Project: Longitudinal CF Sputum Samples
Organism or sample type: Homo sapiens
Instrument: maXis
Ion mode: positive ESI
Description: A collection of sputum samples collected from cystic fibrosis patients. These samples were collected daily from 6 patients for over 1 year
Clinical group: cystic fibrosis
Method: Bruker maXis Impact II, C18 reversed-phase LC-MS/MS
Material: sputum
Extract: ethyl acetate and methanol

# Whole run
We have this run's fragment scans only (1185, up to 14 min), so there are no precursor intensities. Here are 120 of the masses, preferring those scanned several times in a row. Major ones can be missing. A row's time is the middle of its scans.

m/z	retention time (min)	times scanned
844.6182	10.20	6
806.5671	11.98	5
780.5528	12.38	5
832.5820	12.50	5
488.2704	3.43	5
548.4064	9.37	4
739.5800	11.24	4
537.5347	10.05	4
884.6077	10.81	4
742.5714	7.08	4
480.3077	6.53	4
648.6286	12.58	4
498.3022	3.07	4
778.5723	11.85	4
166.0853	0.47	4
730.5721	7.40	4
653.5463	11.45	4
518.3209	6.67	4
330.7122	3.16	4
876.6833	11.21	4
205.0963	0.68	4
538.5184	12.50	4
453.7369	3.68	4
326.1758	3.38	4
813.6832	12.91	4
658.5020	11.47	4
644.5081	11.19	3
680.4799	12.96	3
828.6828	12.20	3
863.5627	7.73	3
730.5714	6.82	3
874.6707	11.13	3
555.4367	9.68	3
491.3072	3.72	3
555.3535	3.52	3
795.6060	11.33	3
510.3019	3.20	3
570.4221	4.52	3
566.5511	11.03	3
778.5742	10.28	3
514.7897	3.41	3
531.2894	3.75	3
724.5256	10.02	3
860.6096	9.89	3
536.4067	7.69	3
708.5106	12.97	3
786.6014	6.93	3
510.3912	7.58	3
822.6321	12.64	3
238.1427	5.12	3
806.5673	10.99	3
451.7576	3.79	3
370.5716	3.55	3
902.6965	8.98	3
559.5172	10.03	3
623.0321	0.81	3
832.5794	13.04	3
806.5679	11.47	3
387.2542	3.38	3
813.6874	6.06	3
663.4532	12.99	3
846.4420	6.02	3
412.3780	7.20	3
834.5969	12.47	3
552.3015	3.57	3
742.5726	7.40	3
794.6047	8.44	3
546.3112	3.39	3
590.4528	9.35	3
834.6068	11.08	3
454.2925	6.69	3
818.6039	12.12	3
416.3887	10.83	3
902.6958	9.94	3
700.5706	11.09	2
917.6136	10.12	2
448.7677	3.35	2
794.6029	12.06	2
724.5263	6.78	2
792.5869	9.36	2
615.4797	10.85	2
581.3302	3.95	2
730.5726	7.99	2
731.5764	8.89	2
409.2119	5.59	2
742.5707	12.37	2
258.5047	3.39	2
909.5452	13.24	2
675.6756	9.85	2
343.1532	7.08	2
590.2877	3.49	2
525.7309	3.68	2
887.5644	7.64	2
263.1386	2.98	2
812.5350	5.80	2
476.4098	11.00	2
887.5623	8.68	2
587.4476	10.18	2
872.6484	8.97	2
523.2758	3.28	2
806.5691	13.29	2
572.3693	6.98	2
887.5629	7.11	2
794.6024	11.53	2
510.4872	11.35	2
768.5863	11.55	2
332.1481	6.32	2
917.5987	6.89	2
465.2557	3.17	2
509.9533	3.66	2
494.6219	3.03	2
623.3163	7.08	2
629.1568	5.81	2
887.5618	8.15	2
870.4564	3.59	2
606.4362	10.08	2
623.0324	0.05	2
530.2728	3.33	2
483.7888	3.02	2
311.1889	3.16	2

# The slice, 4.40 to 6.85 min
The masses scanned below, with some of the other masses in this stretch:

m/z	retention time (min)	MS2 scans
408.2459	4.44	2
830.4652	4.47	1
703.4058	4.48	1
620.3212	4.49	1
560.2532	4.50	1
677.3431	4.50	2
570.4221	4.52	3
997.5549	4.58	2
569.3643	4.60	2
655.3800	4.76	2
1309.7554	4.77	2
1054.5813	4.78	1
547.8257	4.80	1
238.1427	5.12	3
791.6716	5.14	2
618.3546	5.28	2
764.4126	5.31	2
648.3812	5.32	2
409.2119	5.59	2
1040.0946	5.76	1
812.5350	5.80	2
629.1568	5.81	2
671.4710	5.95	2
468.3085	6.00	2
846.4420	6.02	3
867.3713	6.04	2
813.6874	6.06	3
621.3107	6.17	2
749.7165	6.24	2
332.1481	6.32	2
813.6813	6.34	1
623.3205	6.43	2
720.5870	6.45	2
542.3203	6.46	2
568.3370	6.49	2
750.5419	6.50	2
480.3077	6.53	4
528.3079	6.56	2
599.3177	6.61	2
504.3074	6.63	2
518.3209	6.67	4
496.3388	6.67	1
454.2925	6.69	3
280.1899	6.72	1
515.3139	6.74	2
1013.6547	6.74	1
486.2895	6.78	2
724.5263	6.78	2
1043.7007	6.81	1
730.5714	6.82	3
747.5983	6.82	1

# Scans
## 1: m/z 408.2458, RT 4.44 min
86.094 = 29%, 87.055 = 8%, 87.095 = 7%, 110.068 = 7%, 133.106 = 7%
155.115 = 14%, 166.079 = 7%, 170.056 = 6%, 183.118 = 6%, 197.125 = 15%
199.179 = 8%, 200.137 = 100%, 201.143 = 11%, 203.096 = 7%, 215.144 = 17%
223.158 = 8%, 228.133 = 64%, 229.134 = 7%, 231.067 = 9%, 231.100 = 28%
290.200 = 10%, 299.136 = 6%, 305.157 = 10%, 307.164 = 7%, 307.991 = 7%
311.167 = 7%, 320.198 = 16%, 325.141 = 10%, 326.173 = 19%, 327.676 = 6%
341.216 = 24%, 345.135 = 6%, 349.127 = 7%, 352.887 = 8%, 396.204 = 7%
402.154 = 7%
Low-mass fragments fit 87.055 C3H7N2O+.

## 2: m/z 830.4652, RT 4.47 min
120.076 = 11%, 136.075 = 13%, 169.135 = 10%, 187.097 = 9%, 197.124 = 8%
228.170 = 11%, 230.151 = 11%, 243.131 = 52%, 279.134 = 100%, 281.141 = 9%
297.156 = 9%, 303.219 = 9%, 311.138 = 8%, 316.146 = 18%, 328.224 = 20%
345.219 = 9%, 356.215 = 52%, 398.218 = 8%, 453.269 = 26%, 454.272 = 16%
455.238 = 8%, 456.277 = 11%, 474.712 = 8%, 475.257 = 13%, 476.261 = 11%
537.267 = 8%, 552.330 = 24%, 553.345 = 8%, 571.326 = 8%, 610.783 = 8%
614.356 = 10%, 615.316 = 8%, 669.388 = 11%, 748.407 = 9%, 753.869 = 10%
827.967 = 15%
Tentative composition C41H64N7O11+.
Annotated peaks: 748.407 = C37H58N5O11+ (C4H6N2 lost); 669.388 = C34H57N2O11+; 615.316 = C28H47N4O11+; 571.326 = C22H47N6O11+; 453.269 = C22H37N4O6+; 345.219 = C25H29O+; 328.224 = C21H30NO2+; 311.138 = C18H19N2O3+; 197.124 = C5H17N4O4+; 187.097 = C10H11N4+; 136.075 = C8H10NO+; 120.076 = C3H10N3O2+

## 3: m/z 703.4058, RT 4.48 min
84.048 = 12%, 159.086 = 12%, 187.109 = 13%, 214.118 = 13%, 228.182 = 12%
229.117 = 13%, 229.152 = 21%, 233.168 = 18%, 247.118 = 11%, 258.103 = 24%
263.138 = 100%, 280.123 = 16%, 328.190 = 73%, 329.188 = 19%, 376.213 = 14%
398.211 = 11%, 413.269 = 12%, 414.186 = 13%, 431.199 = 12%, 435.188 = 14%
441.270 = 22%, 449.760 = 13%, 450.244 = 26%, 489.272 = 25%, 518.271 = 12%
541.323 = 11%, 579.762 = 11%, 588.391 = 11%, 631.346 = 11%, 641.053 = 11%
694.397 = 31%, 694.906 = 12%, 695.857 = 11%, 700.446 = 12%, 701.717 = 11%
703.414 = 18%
Tentative composition C35H55N6O9+. This scan alone may not settle the call.
Annotated peaks: 518.271 = C28H40NO8+; 413.269 = C15H37N6O7+; 398.211 = C15H32N3O9+; 376.213 = C24H28N2O2+•; 328.190 = C20H26NO3+; 280.123 = C8H18N5O6+; 263.138 = C14H19N2O3+; 258.103 = C5H16N5O7+; 247.118 = C12H15N4O2+; 229.152 = C11H21N2O3+; 214.118 = C9H16N3O3+; 187.109 = C11H13N3+•; 159.086 = C5H11N4O2+

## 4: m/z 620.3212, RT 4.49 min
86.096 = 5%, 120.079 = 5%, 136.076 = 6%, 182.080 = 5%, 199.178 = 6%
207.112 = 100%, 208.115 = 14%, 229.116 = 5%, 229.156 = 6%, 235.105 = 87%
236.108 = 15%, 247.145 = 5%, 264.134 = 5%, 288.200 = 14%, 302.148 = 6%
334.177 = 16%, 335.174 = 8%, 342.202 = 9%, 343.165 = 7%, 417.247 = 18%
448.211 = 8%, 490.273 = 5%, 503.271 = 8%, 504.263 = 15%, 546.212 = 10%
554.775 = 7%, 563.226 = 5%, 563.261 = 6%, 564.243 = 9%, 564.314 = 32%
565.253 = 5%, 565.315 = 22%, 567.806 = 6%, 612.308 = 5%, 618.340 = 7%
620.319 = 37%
Low-mass fragments fit 136.076 C8H10NO+, 86.096 C5H12N+.

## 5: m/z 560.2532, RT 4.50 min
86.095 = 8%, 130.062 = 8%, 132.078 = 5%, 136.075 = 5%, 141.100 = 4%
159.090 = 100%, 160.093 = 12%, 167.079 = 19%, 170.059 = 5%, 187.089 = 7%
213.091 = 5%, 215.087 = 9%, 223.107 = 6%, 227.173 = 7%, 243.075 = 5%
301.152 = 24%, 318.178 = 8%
Tentative composition C27H38N5O6S+.
Annotated peaks: 318.178 = C17H24N3O3+; 227.173 = C12H23N2O2+; 223.107 = C11H15N2O3+; 215.087 = C14H15S+; 187.089 = C8H15N2OS+; 170.059 = C11H8NO+; 167.079 = C6H9N5O+•; 159.090 = C10H11N2+; 136.075 = C8H10NO+

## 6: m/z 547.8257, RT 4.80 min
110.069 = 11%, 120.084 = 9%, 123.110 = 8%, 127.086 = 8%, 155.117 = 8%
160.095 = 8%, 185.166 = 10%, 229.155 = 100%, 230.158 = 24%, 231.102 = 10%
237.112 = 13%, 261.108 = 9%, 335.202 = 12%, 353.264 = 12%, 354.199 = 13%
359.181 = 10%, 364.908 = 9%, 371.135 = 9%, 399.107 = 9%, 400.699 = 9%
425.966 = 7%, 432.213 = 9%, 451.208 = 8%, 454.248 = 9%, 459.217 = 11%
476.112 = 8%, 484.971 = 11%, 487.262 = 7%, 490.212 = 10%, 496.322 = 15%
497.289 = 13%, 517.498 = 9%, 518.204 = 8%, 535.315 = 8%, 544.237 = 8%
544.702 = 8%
Low-mass fragments fit 155.117 C8H15N2O+, 127.086 C6H11N2O+.

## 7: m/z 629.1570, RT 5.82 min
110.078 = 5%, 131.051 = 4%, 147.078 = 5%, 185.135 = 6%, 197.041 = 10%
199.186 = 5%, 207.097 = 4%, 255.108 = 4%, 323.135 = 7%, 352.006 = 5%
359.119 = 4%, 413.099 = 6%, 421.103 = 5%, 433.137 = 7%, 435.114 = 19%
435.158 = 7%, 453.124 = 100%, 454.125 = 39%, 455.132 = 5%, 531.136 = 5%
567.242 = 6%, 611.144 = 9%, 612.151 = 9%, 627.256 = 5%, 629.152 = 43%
Ion C23H27F2N8O9S+; neutral C23H26F2N8O9S, RDBE 14; structure open.
Annotated peaks: 629.152 = C23H27F2N8O9S+ precursor; 611.144 = C23H25F2N8O8S+ (H2O lost); 185.135 = C11H21S+; 131.051 = C6H11OS+; 110.078 = C4H10F2N+

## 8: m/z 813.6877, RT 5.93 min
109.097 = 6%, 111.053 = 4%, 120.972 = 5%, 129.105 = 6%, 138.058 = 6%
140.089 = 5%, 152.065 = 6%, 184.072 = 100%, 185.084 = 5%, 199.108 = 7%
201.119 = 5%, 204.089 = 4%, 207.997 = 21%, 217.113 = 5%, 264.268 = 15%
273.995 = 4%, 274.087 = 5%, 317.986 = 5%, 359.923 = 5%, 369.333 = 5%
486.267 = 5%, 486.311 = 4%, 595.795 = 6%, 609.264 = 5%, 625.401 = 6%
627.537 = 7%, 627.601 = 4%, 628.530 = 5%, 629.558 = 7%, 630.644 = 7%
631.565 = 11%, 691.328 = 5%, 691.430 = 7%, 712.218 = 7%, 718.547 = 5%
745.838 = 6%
[M+H]+ of SM 42:2;O2, C47H93N2O6P (rule-based lipid annotation).
Annotated peaks: 631.565 = C44H73NO+•; 629.558 = C38H78O4P+; 369.333 = C23H45O3+; 264.268 = C18H34N+; 199.108 = C7H20O4P+

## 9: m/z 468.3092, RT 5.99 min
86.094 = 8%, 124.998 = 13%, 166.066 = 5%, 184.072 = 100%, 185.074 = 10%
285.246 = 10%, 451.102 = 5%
Ion formula C22H47NO7P+; adduct and structure open. This scan alone may not settle the call.

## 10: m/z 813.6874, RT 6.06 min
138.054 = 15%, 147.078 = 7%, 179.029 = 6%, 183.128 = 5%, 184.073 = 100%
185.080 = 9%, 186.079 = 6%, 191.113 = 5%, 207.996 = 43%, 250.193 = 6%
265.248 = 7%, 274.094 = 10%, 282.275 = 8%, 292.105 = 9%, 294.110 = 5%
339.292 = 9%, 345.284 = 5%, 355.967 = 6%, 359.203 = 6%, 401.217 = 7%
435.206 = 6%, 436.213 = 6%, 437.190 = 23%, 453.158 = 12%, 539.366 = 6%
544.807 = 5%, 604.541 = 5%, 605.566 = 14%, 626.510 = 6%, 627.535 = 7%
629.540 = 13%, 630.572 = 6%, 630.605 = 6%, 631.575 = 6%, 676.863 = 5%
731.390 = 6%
Fragments are those of a sphingomyelin. Mass fits SM 42:2;O2, C47H93N2O6P, as [M+H]+.
Annotated peaks: 401.217 = C19H34N2O5P+; 147.078 = C10H11O+; 138.054 = C7H8NO2+

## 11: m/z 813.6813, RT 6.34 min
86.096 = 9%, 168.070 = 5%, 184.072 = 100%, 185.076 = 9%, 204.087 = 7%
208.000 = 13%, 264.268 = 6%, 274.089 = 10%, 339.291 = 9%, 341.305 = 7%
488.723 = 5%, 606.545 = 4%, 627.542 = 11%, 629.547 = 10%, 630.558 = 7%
Lipid: SM 42:2;O2 (C47H93N2O6P, [M+H]+). Only the total of carbons and double bonds is known.
Annotated peaks: 627.542 = C38H76O4P+; 86.096 = C5H12N+

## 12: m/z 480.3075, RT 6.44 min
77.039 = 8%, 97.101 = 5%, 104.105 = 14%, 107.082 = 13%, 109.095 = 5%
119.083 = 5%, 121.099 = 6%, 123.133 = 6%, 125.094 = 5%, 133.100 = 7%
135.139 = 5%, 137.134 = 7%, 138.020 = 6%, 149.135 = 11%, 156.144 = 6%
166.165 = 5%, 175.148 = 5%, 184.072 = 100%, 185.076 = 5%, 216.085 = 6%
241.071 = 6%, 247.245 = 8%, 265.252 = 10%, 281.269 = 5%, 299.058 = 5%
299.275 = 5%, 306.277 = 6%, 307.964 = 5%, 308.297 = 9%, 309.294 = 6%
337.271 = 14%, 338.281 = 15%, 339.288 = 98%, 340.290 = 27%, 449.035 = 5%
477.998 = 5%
Ion formula C23H47NO7P+; adduct and structure open.
Annotated peaks: 339.288 = C21H39O3+; 338.281 = C17H41NO3P+; 337.271 = C21H37O3+; 306.277 = C20H36NO+; 265.252 = C18H33O+; 175.148 = C13H19+; 133.100 = C10H13+; 97.101 = C7H13+; 77.039 = C6H5+

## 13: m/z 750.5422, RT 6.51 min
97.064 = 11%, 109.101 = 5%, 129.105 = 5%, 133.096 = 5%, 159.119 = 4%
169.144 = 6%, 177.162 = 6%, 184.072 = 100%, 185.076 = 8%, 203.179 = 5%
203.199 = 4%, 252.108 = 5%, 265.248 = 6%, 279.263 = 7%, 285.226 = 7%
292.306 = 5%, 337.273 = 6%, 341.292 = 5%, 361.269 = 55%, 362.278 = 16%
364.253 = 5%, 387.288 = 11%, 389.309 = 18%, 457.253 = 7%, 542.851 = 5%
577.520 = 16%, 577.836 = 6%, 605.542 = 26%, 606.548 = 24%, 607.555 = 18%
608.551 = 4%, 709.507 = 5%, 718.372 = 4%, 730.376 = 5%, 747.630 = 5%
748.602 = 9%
Tentative composition C43H77NO7P+.
Annotated peaks: 577.520 = C40H67NO+•; 387.288 = C25H39O3+; 362.278 = C19H41NO3P+; 337.273 = C21H37O3+; 203.199 = C12H27O2+; 177.162 = C13H21+; 109.101 = C8H13+; 97.064 = C6H9O+

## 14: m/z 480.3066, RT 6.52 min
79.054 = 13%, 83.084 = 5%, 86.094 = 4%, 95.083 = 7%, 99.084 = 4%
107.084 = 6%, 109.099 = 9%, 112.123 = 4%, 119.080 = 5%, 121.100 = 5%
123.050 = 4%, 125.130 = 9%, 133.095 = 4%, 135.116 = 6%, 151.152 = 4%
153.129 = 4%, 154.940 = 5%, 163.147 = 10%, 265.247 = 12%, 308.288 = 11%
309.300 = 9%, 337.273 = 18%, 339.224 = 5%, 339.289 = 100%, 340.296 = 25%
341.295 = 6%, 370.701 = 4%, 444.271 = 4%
[M+H]+ of LPE 18:1, C23H46NO7P (rule-based lipid annotation). The chain is known only by its carbons and double bonds.
Annotated peaks: 163.147 = C12H19+; 135.116 = C10H15+; 121.100 = C9H13+; 107.084 = C8H11+; 83.084 = C6H11+; 79.054 = C6H7+

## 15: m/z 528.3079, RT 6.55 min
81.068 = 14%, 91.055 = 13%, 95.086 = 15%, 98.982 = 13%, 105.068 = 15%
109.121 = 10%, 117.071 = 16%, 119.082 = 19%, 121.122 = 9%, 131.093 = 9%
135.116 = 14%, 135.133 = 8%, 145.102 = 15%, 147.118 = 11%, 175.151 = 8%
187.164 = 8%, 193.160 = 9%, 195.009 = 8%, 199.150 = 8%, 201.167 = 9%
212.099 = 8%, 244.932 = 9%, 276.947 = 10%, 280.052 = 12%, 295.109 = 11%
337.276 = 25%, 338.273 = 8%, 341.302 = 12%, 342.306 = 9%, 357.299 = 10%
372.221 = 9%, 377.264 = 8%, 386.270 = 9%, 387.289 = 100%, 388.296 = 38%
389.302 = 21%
Fragments are those of a lysophosphatidylethanolamine. Mass fits LPE 22:5, C27H46NO7P, as [M+H]+. The chain is known only by its carbons and double bonds.
Annotated peaks: 389.302 = C25H41O3+; 388.296 = C21H43NO3P+; 357.299 = C24H39NO+•; 341.302 = C21H41O3+; 135.116 = C10H15+; 95.086 = C7H11+

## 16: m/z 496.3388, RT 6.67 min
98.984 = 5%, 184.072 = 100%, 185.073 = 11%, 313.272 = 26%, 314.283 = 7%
[M+H]+ of LPC 16:0, C24H50NO7P (rule-based lipid annotation). Branching and the place of the chain on the backbone are not determined.
Annotated peaks: 314.283 = C22H36N+; 313.272 = C19H37O3+; 98.984 = H4O4P+

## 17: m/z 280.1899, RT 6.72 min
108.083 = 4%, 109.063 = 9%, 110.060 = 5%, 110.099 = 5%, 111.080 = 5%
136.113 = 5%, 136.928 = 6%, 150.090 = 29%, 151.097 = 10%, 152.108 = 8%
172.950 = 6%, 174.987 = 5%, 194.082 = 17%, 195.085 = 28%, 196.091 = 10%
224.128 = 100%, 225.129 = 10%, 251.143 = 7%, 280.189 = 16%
Ion C16H26NO3+, likely [M+H]+ of C16H25NO3; structure open.
Annotated peaks: 280.189 = C16H26NO3+ precursor; 224.128 = C12H18NO3+ (C4H8 lost); 150.090 = C9H12NO+; 111.080 = C7H11O+; 109.063 = C7H9O+

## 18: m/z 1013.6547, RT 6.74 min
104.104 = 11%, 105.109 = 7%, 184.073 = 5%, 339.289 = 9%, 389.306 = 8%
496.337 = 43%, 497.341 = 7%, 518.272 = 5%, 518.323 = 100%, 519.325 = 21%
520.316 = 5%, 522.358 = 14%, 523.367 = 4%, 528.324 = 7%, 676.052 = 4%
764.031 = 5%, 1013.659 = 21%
Appears at about the same time as scan 16, and together they fit one molecule, C24H50NO7P, as [M+H]+ there and [2M+Na]+ here. The ion is then C48H100N2NaO14P2+.

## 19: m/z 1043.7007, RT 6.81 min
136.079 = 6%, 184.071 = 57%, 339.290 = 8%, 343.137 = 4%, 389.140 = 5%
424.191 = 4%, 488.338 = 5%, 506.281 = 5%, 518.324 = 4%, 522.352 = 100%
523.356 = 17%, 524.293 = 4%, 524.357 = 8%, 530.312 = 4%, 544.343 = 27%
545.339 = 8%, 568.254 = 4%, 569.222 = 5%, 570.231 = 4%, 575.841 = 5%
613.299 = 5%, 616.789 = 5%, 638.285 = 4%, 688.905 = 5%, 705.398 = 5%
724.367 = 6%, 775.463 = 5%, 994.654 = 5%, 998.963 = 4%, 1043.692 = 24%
Ion formula C52H105N2O14P2+; adduct and structure open. This scan alone may not settle the call. Much of the strong signal is not assigned to this ion.

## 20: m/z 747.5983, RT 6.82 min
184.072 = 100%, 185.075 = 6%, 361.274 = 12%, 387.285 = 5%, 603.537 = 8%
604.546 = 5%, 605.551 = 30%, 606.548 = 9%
Tentative composition C41H84N2O7P+. Another ion of the same compound would help confirm this.
Annotated peaks: 387.285 = C25H39O3+

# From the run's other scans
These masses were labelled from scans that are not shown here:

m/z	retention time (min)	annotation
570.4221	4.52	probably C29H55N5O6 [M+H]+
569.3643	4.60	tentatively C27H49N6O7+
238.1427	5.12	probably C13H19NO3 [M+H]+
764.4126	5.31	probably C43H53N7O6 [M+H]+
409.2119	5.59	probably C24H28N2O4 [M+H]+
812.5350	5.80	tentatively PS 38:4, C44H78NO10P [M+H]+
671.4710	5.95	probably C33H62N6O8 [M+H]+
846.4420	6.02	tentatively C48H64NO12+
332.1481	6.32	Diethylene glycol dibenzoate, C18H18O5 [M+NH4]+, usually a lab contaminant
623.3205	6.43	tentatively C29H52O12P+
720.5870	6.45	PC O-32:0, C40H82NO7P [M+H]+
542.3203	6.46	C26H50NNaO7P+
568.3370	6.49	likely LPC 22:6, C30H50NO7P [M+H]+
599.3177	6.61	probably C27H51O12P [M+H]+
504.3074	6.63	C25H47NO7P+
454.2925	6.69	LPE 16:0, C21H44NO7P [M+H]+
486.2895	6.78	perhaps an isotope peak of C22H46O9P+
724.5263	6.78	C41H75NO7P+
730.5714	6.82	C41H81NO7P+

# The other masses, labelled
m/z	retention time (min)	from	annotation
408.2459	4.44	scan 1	unknown
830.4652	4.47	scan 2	tentatively C41H64N7O11+
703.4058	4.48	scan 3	tentatively C35H55N6O9+
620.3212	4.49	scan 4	unknown
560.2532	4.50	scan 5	tentatively C27H38N5O6S+
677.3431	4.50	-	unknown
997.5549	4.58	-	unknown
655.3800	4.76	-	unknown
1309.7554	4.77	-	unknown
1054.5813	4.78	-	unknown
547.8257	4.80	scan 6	unknown
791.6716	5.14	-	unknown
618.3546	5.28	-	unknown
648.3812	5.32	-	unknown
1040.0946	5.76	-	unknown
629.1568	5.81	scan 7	C23H27F2N8O9S+
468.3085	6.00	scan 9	probably C22H47NO7P+
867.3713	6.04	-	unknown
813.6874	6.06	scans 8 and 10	SM 42:2;O2, C47H93N2O6P [M+H]+
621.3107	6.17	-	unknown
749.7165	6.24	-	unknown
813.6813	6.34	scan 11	SM 42:2;O2, C47H93N2O6P [M+H]+
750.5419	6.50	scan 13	tentatively C43H77NO7P+
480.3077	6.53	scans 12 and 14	LPE 18:1, C23H46NO7P [M+H]+
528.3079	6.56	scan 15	LPE 22:5, C27H46NO7P [M+H]+
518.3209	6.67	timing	probably [M+Na]+ of the molecule that gives 496.3388 (LPC 16:0)
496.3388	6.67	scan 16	LPC 16:0, C24H50NO7P [M+H]+
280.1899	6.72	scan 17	probably C16H25NO3 [M+H]+
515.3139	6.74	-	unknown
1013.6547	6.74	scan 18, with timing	probably [2M+Na]+ of the molecule that gives 496.3388 (LPC 16:0)
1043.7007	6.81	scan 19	probably C52H105N2O14P2+ (the spectrum may be mixed)
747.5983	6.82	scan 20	tentatively C41H84N2O7P+

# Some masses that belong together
- At 6.67 min, 3 masses probably come from one molecule, LPC 16:0 (C24H50NO7P): 496.3388 [M+H]+, 518.3209 [M+Na]+ and 1013.6547 [2M+Na]+.